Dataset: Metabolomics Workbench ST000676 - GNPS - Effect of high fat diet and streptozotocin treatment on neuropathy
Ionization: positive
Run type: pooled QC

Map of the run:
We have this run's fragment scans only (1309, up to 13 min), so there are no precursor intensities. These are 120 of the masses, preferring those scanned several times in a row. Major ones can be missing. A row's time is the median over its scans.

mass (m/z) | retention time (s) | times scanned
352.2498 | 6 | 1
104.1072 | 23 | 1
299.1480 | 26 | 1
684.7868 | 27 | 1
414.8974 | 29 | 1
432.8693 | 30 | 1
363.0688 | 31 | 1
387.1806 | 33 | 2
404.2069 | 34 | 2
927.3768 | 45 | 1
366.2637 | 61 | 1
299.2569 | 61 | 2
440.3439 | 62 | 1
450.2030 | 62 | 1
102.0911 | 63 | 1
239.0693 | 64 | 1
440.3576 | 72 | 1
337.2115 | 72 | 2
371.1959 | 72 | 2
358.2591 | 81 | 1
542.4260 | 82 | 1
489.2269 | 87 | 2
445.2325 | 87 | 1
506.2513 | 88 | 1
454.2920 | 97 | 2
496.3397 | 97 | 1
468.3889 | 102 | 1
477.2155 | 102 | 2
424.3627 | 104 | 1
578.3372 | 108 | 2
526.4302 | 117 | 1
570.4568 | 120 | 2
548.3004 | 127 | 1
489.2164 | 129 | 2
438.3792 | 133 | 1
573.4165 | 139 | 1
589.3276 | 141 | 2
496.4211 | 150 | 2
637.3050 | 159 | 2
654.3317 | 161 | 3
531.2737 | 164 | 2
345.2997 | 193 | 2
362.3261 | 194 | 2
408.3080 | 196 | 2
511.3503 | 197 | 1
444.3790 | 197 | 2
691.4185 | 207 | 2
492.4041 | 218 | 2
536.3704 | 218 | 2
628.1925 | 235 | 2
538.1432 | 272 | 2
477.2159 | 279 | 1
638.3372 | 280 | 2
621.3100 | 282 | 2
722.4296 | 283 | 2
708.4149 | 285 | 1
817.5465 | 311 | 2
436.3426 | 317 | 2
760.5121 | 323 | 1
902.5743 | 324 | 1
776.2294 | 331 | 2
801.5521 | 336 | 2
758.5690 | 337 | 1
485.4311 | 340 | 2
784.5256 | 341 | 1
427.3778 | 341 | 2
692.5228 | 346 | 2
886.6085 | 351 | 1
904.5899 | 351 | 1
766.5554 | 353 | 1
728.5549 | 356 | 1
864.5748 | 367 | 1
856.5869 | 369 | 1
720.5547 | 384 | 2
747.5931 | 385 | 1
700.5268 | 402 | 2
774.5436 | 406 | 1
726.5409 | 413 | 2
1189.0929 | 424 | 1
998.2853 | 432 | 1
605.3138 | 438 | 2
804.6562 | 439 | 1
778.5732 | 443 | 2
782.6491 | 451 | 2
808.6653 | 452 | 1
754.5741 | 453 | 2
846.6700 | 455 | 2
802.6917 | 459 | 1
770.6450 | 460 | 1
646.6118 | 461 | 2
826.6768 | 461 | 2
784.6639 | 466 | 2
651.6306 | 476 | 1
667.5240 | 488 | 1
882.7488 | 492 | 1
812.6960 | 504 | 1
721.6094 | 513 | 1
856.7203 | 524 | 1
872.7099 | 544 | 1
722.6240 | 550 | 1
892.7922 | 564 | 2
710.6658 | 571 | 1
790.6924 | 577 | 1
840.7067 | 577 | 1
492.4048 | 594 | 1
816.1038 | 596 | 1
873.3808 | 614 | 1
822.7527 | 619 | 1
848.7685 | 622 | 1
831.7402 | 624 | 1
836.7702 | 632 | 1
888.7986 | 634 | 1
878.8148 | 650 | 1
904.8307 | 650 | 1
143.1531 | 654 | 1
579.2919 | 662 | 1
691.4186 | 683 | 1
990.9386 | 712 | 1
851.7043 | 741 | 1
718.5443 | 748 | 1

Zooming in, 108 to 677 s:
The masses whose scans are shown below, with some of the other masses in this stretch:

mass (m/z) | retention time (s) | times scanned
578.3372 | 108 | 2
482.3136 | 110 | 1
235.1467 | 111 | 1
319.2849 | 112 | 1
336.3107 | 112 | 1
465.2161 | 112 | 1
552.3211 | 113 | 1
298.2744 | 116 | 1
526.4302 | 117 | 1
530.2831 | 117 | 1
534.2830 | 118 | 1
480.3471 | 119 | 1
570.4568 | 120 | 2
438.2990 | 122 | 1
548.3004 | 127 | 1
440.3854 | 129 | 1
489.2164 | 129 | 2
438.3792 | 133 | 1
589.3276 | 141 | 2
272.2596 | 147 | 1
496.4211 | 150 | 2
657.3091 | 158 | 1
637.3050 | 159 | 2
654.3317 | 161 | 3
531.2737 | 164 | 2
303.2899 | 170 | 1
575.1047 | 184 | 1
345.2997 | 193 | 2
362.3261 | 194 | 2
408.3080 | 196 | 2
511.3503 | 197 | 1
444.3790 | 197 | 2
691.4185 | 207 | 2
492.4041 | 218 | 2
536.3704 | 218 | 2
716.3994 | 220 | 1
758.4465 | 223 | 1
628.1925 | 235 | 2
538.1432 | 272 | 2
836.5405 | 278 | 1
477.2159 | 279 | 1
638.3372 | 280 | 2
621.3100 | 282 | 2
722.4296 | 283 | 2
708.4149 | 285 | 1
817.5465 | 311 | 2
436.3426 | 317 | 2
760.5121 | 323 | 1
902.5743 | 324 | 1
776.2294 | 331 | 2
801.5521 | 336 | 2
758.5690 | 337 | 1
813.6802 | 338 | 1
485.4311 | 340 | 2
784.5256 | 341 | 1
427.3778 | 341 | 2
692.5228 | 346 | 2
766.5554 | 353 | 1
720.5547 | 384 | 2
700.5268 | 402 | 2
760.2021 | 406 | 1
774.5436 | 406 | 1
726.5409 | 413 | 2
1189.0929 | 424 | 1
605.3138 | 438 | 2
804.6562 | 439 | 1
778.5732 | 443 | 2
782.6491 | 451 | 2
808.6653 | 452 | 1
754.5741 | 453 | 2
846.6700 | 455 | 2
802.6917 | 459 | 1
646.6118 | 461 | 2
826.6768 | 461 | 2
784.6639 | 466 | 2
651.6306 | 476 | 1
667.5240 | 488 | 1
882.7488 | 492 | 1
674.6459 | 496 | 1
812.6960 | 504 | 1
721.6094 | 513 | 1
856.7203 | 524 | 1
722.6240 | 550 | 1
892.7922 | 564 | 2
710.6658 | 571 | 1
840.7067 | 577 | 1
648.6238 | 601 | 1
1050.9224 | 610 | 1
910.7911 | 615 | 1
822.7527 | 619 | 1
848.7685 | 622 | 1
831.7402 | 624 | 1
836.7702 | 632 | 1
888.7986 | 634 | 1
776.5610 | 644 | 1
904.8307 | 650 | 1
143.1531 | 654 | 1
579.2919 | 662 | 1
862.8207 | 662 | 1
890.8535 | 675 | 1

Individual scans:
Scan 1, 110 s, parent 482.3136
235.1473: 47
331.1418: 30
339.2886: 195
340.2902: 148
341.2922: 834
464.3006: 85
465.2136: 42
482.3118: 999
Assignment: Likely the lipid LPE 18:1 (C23H46NO7P, [M+H]+). What was isolated is the M+2 isotope of that ion. Estimated probability 0.86.

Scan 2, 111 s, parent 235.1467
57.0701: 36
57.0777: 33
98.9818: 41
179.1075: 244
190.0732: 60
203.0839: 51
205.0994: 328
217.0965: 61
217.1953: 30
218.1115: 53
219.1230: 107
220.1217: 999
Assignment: Tentative composition C18H19+. Possibly formed in the source.

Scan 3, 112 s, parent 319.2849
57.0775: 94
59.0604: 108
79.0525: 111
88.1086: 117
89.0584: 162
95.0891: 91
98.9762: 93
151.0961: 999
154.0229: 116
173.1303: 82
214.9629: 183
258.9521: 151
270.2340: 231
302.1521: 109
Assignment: Tentative composition C18H39O4+.

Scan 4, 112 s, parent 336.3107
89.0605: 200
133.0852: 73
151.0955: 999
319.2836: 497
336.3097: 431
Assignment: Likely Triethylene Glycol Monododecyl Ether, CCCCCCCCCCCCOCCOCCOCCO or a close isomer (C18H38O4, [M+NH4]+). Estimated probability 0.80.
Assigned peaks:
m/z 151.0955 C6H15O4+
m/z 319.2836 C18H39O4+ (NH3 lost)
m/z 336.3097 C18H42NO4+ (precursor)

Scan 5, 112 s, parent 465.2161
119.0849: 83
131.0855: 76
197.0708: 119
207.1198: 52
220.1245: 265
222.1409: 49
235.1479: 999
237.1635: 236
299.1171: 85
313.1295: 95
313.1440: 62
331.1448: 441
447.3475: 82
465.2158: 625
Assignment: Small ions: 131.0855 C10H11+, 119.0849 C9H11+. No confident formula. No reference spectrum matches.

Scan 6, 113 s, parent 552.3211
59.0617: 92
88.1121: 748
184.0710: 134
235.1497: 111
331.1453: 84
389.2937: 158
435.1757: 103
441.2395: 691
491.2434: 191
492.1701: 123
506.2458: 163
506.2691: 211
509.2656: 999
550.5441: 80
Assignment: Small ions: 88.1121 C5H14N+. No confident formula. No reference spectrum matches.

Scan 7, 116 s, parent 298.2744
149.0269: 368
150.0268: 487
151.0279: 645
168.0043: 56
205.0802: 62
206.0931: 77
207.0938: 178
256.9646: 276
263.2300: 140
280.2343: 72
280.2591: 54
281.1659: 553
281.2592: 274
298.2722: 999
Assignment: Composition C18H36NO2+; not identified further. A better scan would help confirm this. Much of the strong signal is not assigned to this ion.

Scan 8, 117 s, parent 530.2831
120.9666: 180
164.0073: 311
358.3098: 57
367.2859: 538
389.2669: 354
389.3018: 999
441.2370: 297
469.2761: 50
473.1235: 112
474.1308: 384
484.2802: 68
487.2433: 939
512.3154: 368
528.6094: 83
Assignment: Likely formula C24H46NO8P ([M+Na]+, ion C24H46NNaO8P+). Estimated probability 0.80.
Assigned peaks:
m/z 164.0073 C2H8NNaO4P+
m/z 367.2859 C22H39O4+
m/z 389.2669 C22H38NaO4+
m/z 389.3018 C23H42NaO3+
m/z 484.2802 C23H44NNaO6P+ (CH2O2 lost)
m/z 487.2433 C22H41NaO8P+ (C2H5N lost)

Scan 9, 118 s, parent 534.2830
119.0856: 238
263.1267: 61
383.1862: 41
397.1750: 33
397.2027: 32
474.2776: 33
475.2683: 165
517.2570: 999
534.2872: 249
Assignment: Neutral losses: NH3 to 517.2570. Small ions: 119.0856 C9H11+. Candidate ion formulas, none certain: C24H44N3O8S+ 0.41. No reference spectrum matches.

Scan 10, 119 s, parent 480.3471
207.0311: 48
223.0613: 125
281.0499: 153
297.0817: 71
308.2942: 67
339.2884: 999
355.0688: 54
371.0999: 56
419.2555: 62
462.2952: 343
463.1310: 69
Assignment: Composition C24H51NO6P+; not identified further. Estimated probability 0.95.
Assigned peaks:
m/z 308.2942 C20H38NO+
m/z 339.2884 C21H39O3+

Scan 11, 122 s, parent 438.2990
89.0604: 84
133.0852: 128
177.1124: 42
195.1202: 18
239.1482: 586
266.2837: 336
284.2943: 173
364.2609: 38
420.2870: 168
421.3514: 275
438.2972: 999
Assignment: Tentative composition C21H45NO6P+. Estimated probability 0.53.
Assigned peaks:
m/z 266.2837 C18H36N+
m/z 284.2943 C18H38NO+
m/z 364.2609 C18H39NO4P+ (C3H6O2 lost)
m/z 420.2870 C21H43NO5P+ (H2O lost)
m/z 438.2972 C21H45NO6P+ (precursor)

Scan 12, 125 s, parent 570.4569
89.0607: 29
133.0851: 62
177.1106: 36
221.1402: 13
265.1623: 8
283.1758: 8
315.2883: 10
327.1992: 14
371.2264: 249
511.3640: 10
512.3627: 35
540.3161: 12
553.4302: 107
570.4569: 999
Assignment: Likely formula C29H60O9 ([M+NH4]+, ion C29H64NO9+). Estimated probability 0.95.
Chance of each structure for C29H60O9 [M+NH4]+:
CCCCCCCCCCCC(C)OCCOCCOCCOCCOCCOCCOCCOCCO (23%)
CCCCCCCCCCCCCOCCOCCOCCOCCOCCOCCOCCOCCO (6%)
CCCCCCC(CCCCCC)OCCOCCOCCOCCOCCOCCOCCOCCO (in silico) (3%)
none of these (68%)
Assigned peaks:
m/z 133.0851 C6H13O3+
m/z 177.1106 C8H17O4+
m/z 327.1992 C14H31O8+
m/z 371.2264 C16H35O9+
m/z 553.4302 C29H61O9+ (NH3 lost)
m/z 570.4569 C29H64NO9+ (precursor)

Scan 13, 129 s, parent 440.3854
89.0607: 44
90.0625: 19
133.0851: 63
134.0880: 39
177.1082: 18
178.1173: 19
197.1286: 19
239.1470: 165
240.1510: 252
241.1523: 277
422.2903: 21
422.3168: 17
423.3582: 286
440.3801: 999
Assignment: Tentative composition C23H52NO6+. What was isolated is the M+2 isotope of that ion.

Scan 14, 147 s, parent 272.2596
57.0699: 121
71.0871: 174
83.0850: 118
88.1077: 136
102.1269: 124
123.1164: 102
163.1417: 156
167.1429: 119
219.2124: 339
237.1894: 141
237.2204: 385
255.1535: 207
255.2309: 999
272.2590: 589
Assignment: Tentative composition C16H34NO2+. Estimated probability 0.89.
Chance of each structure:
Myristoyl Ethanolamide, CCCCCCCCCCCCCC(=O)NCCO as [M+H]+ (8%)
5-Dodecyldihydro-2(3H)-furanone, CCCCCCCCCCCCC1CCC(=O)O1 as [M+NH4]+ (4%)
5-hexadecanolide, CCCCCCCCCCCC1CCCC(=O)O1 as [M+NH4]+ (3%)
none of these (85%)
Assigned peaks:
m/z 57.0699 C4H9+
m/z 83.0850 C6H11+
m/z 102.1269 C6H16N+
m/z 123.1164 C9H15+
m/z 237.2204 C16H29O+ (H2O + NH3 lost)
m/z 255.2309 C16H31O2+ (NH3 lost)
m/z 272.2590 C16H34NO2+ (precursor)

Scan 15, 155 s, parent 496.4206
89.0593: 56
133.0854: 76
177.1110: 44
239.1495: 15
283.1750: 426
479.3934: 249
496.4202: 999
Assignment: Likely formula C26H54O7 ([M+NH4]+, ion C26H58NO7+). Estimated probability 0.99.
Assigned peaks:
m/z 283.1750 C12H27O7+
m/z 479.3934 C26H55O7+ (NH3 lost)
m/z 496.4202 C26H58NO7+ (precursor)

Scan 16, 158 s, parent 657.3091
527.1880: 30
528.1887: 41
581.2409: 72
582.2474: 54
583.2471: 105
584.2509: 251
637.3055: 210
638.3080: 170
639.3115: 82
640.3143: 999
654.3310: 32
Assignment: Neutral losses: HF to 637.3055. No confident formula. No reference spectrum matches.

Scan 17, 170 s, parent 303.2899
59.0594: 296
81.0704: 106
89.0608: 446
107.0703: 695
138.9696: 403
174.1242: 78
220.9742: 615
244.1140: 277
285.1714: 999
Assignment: Tentative composition C18H39O3+. Another ion of the same compound would help confirm this.

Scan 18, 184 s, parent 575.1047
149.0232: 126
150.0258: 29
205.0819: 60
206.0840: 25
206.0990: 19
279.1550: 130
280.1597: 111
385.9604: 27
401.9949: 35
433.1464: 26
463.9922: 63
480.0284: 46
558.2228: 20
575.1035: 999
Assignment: No confident formula. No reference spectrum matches.

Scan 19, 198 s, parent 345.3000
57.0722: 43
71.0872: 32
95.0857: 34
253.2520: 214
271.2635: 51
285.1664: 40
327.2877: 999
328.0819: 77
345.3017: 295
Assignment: Composition C20H41O4+; not identified further. Estimated probability 1.00.
Assigned peaks:
m/z 253.2520 C17H33O+ (C3H8O3 lost)
m/z 271.2635 C17H35O2+ (C3H6O2 lost)
m/z 327.2877 C20H39O3+ (H2O lost)
m/z 345.3017 C20H41O4+ (precursor)

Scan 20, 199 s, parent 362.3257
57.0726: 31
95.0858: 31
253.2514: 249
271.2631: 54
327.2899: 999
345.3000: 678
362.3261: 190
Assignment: Likely the lipid MG 17:0 (C20H40O4, [M+NH4]+). Estimated probability 0.83.
Assigned peaks:
m/z 253.2514 C17H33O+
m/z 271.2631 C17H35O2+ (C3H9NO2 lost)
m/z 327.2899 C20H39O3+ (H2O + NH3 lost)
m/z 345.3000 C20H41O4+ (NH3 lost)
m/z 362.3261 C20H44NO4+ (precursor)

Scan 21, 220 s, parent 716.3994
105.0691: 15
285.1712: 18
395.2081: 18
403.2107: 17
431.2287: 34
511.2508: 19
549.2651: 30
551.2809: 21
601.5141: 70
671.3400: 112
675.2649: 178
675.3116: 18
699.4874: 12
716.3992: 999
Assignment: Neutral losses: C2H7N to 671.3400. Small ions: 105.0691 C8H9+. No confident formula. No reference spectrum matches.

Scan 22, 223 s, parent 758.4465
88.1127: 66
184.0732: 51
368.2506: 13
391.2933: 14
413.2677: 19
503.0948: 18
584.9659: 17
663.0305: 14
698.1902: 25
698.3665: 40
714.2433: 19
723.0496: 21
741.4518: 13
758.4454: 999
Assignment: Small ions: 88.1127 C5H14N+. Candidate ion formulas, none certain: C42H64NO11+ 0.13. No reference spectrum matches.

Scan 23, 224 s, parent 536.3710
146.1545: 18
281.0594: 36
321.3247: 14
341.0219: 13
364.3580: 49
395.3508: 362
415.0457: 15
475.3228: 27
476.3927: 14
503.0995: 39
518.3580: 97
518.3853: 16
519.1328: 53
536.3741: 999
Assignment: LPE 22:1, C27H54NO7P, [M+H]+; lysophosphatidylethanolamine by its class-specific fragments. The chain is known only by its carbons and double bonds.
Assigned peaks:
m/z 146.1545 C8H20NO+
m/z 364.3580 C24H46NO+
m/z 395.3508 C25H47O3+
m/z 518.3580 C27H53NO6P+ (H2O lost)
m/z 536.3741 C27H55NO7P+ (precursor)

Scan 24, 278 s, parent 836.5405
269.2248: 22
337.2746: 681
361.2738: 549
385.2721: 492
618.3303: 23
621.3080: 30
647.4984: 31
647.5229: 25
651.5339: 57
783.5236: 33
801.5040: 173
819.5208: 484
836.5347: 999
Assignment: Neutral losses: H2O + NH3 to 801.5040. No confident formula. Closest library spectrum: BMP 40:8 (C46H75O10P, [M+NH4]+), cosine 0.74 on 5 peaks; too weak to name it.

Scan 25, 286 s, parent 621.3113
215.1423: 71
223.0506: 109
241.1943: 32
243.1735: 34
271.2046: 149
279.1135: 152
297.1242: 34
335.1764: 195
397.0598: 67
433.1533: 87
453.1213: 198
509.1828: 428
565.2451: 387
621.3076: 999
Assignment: Likely formula C33H50O7P2 ([M+H]+, ion C33H51O7P2+). Estimated probability 0.96. Likely class: Benzene and substituted derivatives.
Assigned peaks:
m/z 215.1423 C15H19O+
m/z 223.0506 C11H12O3P+
m/z 241.1943 C18H25+
m/z 243.1735 C17H23O+
m/z 271.2046 C19H27O+
m/z 279.1135 C15H20O3P+
m/z 297.1242 C15H22O4P+
m/z 335.1764 C19H28O3P+
m/z 397.0598 C17H19O7P2+
m/z 433.1533 C19H31O7P2+
m/z 453.1213 C21H27O7P2+
m/z 509.1828 C25H35O7P2+
m/z 565.2451 C29H43O7P2+ (C4H8 lost)
m/z 621.3076 C33H51O7P2+ (precursor)

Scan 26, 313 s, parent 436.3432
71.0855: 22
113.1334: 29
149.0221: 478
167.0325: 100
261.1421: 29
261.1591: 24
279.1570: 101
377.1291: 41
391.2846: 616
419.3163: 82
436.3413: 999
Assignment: Likely formula C26H42O4 ([M+NH4]+, ion C26H46NO4+). Estimated probability 0.94. Likely class: Benzene and substituted derivatives.
Assigned peaks:
m/z 149.0221 C8H5O3+
m/z 167.0325 C8H7O4+
m/z 279.1570 C16H23O4+
m/z 391.2846 C24H39O4+ (C2H7N lost)
m/z 419.3163 C26H43O4+ (NH3 lost)
m/z 436.3413 C26H46NO4+ (precursor)

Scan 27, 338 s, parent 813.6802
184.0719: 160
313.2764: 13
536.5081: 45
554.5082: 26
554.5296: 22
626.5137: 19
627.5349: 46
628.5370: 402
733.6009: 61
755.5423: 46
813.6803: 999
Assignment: Tentative composition C47H94N2O6P+.

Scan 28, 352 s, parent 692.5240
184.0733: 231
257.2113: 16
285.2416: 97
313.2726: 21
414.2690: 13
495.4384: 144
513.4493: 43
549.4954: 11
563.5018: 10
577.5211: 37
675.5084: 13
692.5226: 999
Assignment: phosphatidylcholine; PC 29:0; C37H74NO8P; [M+H]+. Only the total of carbons and double bonds is known.
Assigned peaks:
m/z 184.0733 C5H15NO4P+
m/z 257.2113 C15H29O3+
m/z 285.2416 C17H33O3+
m/z 313.2726 C19H37O3+
m/z 495.4384 C31H59O4+
m/z 513.4493 C31H61O5+
m/z 563.5018 C36H67O4+
m/z 692.5226 C37H75NO8P+ (precursor)

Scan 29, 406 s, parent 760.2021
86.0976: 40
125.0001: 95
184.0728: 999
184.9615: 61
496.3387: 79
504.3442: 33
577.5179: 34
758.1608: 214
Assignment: Likely siloxane background ion. A better scan would help confirm this. Estimated probability 0.93.

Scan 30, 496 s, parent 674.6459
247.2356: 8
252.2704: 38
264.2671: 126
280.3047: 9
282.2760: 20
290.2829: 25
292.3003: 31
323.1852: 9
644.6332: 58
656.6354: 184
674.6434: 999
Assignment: The fragments point to ceramide: Cer 18:1;O2/26:2, C44H83NO3, [M+H]+.
Assigned peaks:
m/z 264.2671 C18H34N+
m/z 290.2829 C20H36N+
m/z 292.3003 C20H38N+
m/z 644.6332 C43H82NO2+ (CH2O lost)
m/z 656.6354 C44H82NO2+ (H2O lost)
m/z 674.6434 C44H84NO3+ (precursor)

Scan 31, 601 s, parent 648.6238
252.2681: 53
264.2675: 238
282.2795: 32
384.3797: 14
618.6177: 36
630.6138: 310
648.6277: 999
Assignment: Likely formula C42H81NO3 ([M+H]+, ion C42H82NO3+). Estimated probability 0.99. Likely class: Sphingolipids.
Assigned peaks:
m/z 252.2681 C17H34N+
m/z 264.2675 C18H34N+
m/z 282.2795 C18H36NO+
m/z 618.6177 C41H80NO2+ (CH2O lost)
m/z 630.6138 C42H80NO2+ (H2O lost)
m/z 648.6277 C42H82NO3+ (precursor)

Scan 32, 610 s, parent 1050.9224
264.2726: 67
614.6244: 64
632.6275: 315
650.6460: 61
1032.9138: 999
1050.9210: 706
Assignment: Likely formula C64H123NO9 ([M+H]+, ion C64H124NO9+). Estimated probability 0.94. Likely class: Sphingolipids.
Chance of each structure for C64H123NO9 [M+H]+:
CCCCCCCCCCCCCC=CC(O)C(COC1OC(CO)C(O)C(O)C1OC(=O)CCCCCCCCCCCCCCC)NC(=O)CCCCCCCCCCCCCCCCCCCCCCC (in silico) (17%)
CCCCCCCCCCCCCC=CC(O)C(COC1OC(COC(=O)CCCCCCCCCCCCCCC)C(O)C(O)C1O)NC(=O)CCCCCCCCCCCCCCCCCCCCCCC (in silico) (7%)
none of these (76%)
Assigned peaks:
m/z 614.6244 C42H80NO+
m/z 650.6460 C42H84NO3+
m/z 1032.9138 C64H122NO8+ (H2O lost)
m/z 1050.9210 C64H124NO9+ (precursor)

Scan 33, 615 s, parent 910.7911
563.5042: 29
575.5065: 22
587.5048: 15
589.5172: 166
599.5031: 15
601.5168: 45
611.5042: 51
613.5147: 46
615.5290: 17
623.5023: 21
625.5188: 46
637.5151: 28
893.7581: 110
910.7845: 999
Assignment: Likely formula C58H100O6 ([M+NH4]+, ion C58H104NO6+). Estimated probability 0.93. Likely class: Glycerolipids.
Assigned peaks:
m/z 563.5042 C36H67O4+
m/z 575.5065 C40H65NO+•
m/z 587.5048 C38H67O4+
m/z 589.5172 C38H69O4+
m/z 599.5031 C39H67O4+
m/z 601.5168 C39H69O4+
m/z 611.5042 C40H67O4+
m/z 613.5147 C40H69O4+
m/z 623.5023 C41H67O4+
m/z 625.5188 C41H69O4+
m/z 637.5151 C42H69O4+
m/z 893.7581 C58H101O6+ (NH3 lost)
m/z 910.7845 C58H104NO6+ (precursor)

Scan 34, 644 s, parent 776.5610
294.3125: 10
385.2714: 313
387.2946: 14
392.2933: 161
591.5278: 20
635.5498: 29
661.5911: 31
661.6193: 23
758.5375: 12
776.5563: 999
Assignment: Likely formula C45H78NO7P ([M+H]+, ion C45H79NO7P+). Estimated probability 0.96. Likely class: Glycerophospholipids.
Assigned peaks:
m/z 635.5498 C40H76O3P+
m/z 776.5563 C45H79NO7P+ (precursor)

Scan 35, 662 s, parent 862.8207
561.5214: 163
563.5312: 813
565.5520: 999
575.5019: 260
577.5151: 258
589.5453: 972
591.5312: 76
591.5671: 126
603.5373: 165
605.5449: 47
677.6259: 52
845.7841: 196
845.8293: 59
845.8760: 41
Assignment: Composition C55H108NO5+; not identified further. Estimated probability 1.00.
Assigned peaks:
m/z 561.5214 C37H69O3+
m/z 565.5520 C37H73O3+
m/z 577.5151 C37H69O4+
m/z 589.5453 C38H71NO3+•
m/z 591.5312 C38H71O4+
m/z 591.5671 C39H75O3+

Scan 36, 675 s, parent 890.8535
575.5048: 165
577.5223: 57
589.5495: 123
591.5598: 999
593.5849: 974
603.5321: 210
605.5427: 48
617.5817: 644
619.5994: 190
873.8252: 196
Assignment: Composition C57H112NO5+; not identified further. Estimated probability 0.99.
Assigned peaks:
m/z 593.5849 C39H77O3+
m/z 617.5817 C41H77O3+
m/z 619.5994 C41H79O3+
m/z 873.8252 C57H109O5+ (NH3 lost)

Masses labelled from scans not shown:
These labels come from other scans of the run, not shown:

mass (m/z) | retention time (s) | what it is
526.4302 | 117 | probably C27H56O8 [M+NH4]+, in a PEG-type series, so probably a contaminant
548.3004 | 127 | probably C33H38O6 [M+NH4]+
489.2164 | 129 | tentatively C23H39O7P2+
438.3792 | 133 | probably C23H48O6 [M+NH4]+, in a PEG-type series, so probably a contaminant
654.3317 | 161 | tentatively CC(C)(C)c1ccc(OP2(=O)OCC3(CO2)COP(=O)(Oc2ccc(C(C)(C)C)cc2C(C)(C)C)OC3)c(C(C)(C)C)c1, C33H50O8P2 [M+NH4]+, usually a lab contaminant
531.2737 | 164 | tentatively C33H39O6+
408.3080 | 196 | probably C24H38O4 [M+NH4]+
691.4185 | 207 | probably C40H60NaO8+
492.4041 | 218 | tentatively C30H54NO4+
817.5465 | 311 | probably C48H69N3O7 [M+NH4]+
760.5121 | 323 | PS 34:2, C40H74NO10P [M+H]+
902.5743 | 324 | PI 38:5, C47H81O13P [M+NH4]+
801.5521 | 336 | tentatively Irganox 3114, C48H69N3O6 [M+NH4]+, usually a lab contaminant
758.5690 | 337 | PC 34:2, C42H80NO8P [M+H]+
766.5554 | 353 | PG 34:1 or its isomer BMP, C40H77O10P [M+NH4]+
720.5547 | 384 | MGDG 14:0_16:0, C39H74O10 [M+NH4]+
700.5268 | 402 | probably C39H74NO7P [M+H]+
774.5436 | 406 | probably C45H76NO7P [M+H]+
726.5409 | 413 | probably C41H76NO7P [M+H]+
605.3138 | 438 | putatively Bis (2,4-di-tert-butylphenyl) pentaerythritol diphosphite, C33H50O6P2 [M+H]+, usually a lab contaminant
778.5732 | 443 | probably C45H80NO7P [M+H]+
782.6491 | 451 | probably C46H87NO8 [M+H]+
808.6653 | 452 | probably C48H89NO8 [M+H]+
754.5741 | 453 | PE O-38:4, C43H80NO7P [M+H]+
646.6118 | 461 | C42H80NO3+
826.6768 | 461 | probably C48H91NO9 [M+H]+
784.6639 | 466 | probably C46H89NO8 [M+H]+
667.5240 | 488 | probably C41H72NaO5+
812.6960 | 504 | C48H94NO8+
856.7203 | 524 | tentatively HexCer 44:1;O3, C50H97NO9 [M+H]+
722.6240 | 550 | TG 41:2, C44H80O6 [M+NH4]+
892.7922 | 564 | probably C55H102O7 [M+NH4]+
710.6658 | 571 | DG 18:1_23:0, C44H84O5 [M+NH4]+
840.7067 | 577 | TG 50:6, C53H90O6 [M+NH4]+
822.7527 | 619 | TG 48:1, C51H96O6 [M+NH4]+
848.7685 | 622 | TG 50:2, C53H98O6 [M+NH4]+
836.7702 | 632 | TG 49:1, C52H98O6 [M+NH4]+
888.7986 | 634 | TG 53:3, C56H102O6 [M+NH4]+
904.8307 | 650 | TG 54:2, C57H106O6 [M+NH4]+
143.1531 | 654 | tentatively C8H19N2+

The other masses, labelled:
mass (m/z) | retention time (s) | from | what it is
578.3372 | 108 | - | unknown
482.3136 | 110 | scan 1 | perhaps an isotope peak of C23H47NO7P+
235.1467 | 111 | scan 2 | tentatively C18H19+
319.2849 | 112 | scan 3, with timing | probably [M+H]+ of the molecule that gives 336.3107 (likely Triethylene Glycol Monododecyl Ether or an isomer), usually a lab contaminant
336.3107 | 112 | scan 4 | likely Triethylene Glycol Monododecyl Ether or an isomer, C18H38O4 [M+NH4]+, usually a lab contaminant
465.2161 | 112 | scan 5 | unknown
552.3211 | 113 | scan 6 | unknown
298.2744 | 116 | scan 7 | probably C18H36NO2+ (the spectrum may be mixed)
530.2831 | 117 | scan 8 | probably C24H46NO8P [M+Na]+
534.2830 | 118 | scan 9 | unknown
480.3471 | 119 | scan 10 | C24H51NO6P+
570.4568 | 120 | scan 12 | probably C29H60O9 [M+NH4]+, in a PEG-type series, so probably a contaminant
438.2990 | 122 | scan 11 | tentatively C21H45NO6P+
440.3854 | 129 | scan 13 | perhaps an isotope peak of C23H52NO6+
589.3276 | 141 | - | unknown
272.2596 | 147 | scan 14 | tentatively C16H34NO2+
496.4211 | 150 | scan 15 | probably C26H54O7 [M+NH4]+
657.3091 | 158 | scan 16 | unknown
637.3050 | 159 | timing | probably [M+H]+ of the molecule that gives 654.3317 (C33H50O8P2), usually a lab contaminant
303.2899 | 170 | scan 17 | tentatively C18H39O3+
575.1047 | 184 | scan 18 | unknown
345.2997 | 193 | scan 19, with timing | probably [M+H]+ of the molecule that gives 362.3261 (likely MG 17:0)
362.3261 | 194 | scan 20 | likely MG 17:0, C20H40O4 [M+NH4]+
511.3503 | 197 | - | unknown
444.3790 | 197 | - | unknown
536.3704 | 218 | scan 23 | LPE 22:1, C27H54NO7P [M+H]+
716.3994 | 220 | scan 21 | unknown
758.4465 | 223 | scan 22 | unknown
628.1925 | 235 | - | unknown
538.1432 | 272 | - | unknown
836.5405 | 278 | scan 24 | unknown
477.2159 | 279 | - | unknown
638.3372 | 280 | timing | probably [M+NH4]+ of the molecule that gives 621.3100 (C33H50O7P2)
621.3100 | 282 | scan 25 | probably C33H50O7P2 [M+H]+
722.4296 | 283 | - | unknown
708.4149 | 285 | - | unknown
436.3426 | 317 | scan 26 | probably C26H42O4 [M+NH4]+
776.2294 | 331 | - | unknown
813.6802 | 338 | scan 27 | tentatively C47H94N2O6P+
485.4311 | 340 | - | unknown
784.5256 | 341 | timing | probably [M+H]+ of the molecule that gives 801.5521 (tentatively Irganox 3114), usually a lab contaminant
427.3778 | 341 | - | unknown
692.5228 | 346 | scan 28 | PC 29:0, C37H74NO8P [M+H]+
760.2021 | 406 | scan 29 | probably a siloxane background ion
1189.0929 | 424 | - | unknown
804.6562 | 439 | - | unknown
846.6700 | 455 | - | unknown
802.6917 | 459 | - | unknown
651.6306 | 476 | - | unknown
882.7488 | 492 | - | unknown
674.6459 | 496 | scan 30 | Cer 18:1;O2/26:2, C44H83NO3 [M+H]+
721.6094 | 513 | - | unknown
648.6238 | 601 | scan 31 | probably C42H81NO3 [M+H]+
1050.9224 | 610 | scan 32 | probably C64H123NO9 [M+H]+
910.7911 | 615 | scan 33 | probably C58H100O6 [M+NH4]+
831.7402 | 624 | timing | probably [M+H]+ of the molecule that gives 848.7685 (TG 50:2)
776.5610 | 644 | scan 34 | probably C45H78NO7P [M+H]+
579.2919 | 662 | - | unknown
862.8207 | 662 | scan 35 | C55H108NO5+
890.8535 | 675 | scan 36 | C57H112NO5+

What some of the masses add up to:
- At 112 s, 2 masses probably come from one molecule, likely Triethylene Glycol Monododecyl Ether or an isomer (C18H38O4), usually a lab contaminant: 336.3107 [M+NH4]+ and 319.2849 [M+H]+.
- At 161 s, 2 masses probably come from one molecule, tentatively CC(C)(C)c1ccc(OP2(=O)OCC3(CO2)COP(=O)(Oc2ccc(C(C)(C)C)cc2C(C)(C)C)OC3)c(C(C)(C)C)c1 (C33H50O8P2), usually a lab contaminant: 654.3317 [M+NH4]+ and 637.3050 [M+H]+.
- At 194 s, 2 masses probably come from one molecule, likely MG 17:0 (C20H40O4): 362.3261 [M+NH4]+ and 345.2997 [M+H]+.
- At 282 s, 2 masses probably come from one molecule, C33H50O7P2: 621.3100 [M+H]+ and 638.3372 [M+NH4]+.
- At 336 s, 2 masses probably come from one molecule, tentatively Irganox 3114 (C48H69N3O6), usually a lab contaminant: 801.5521 [M+NH4]+ and 784.5256 [M+H]+.
- At 622 s, 2 masses probably come from one molecule, TG 50:2 (C53H98O6): 848.7685 [M+NH4]+ and 831.7402 [M+H]+.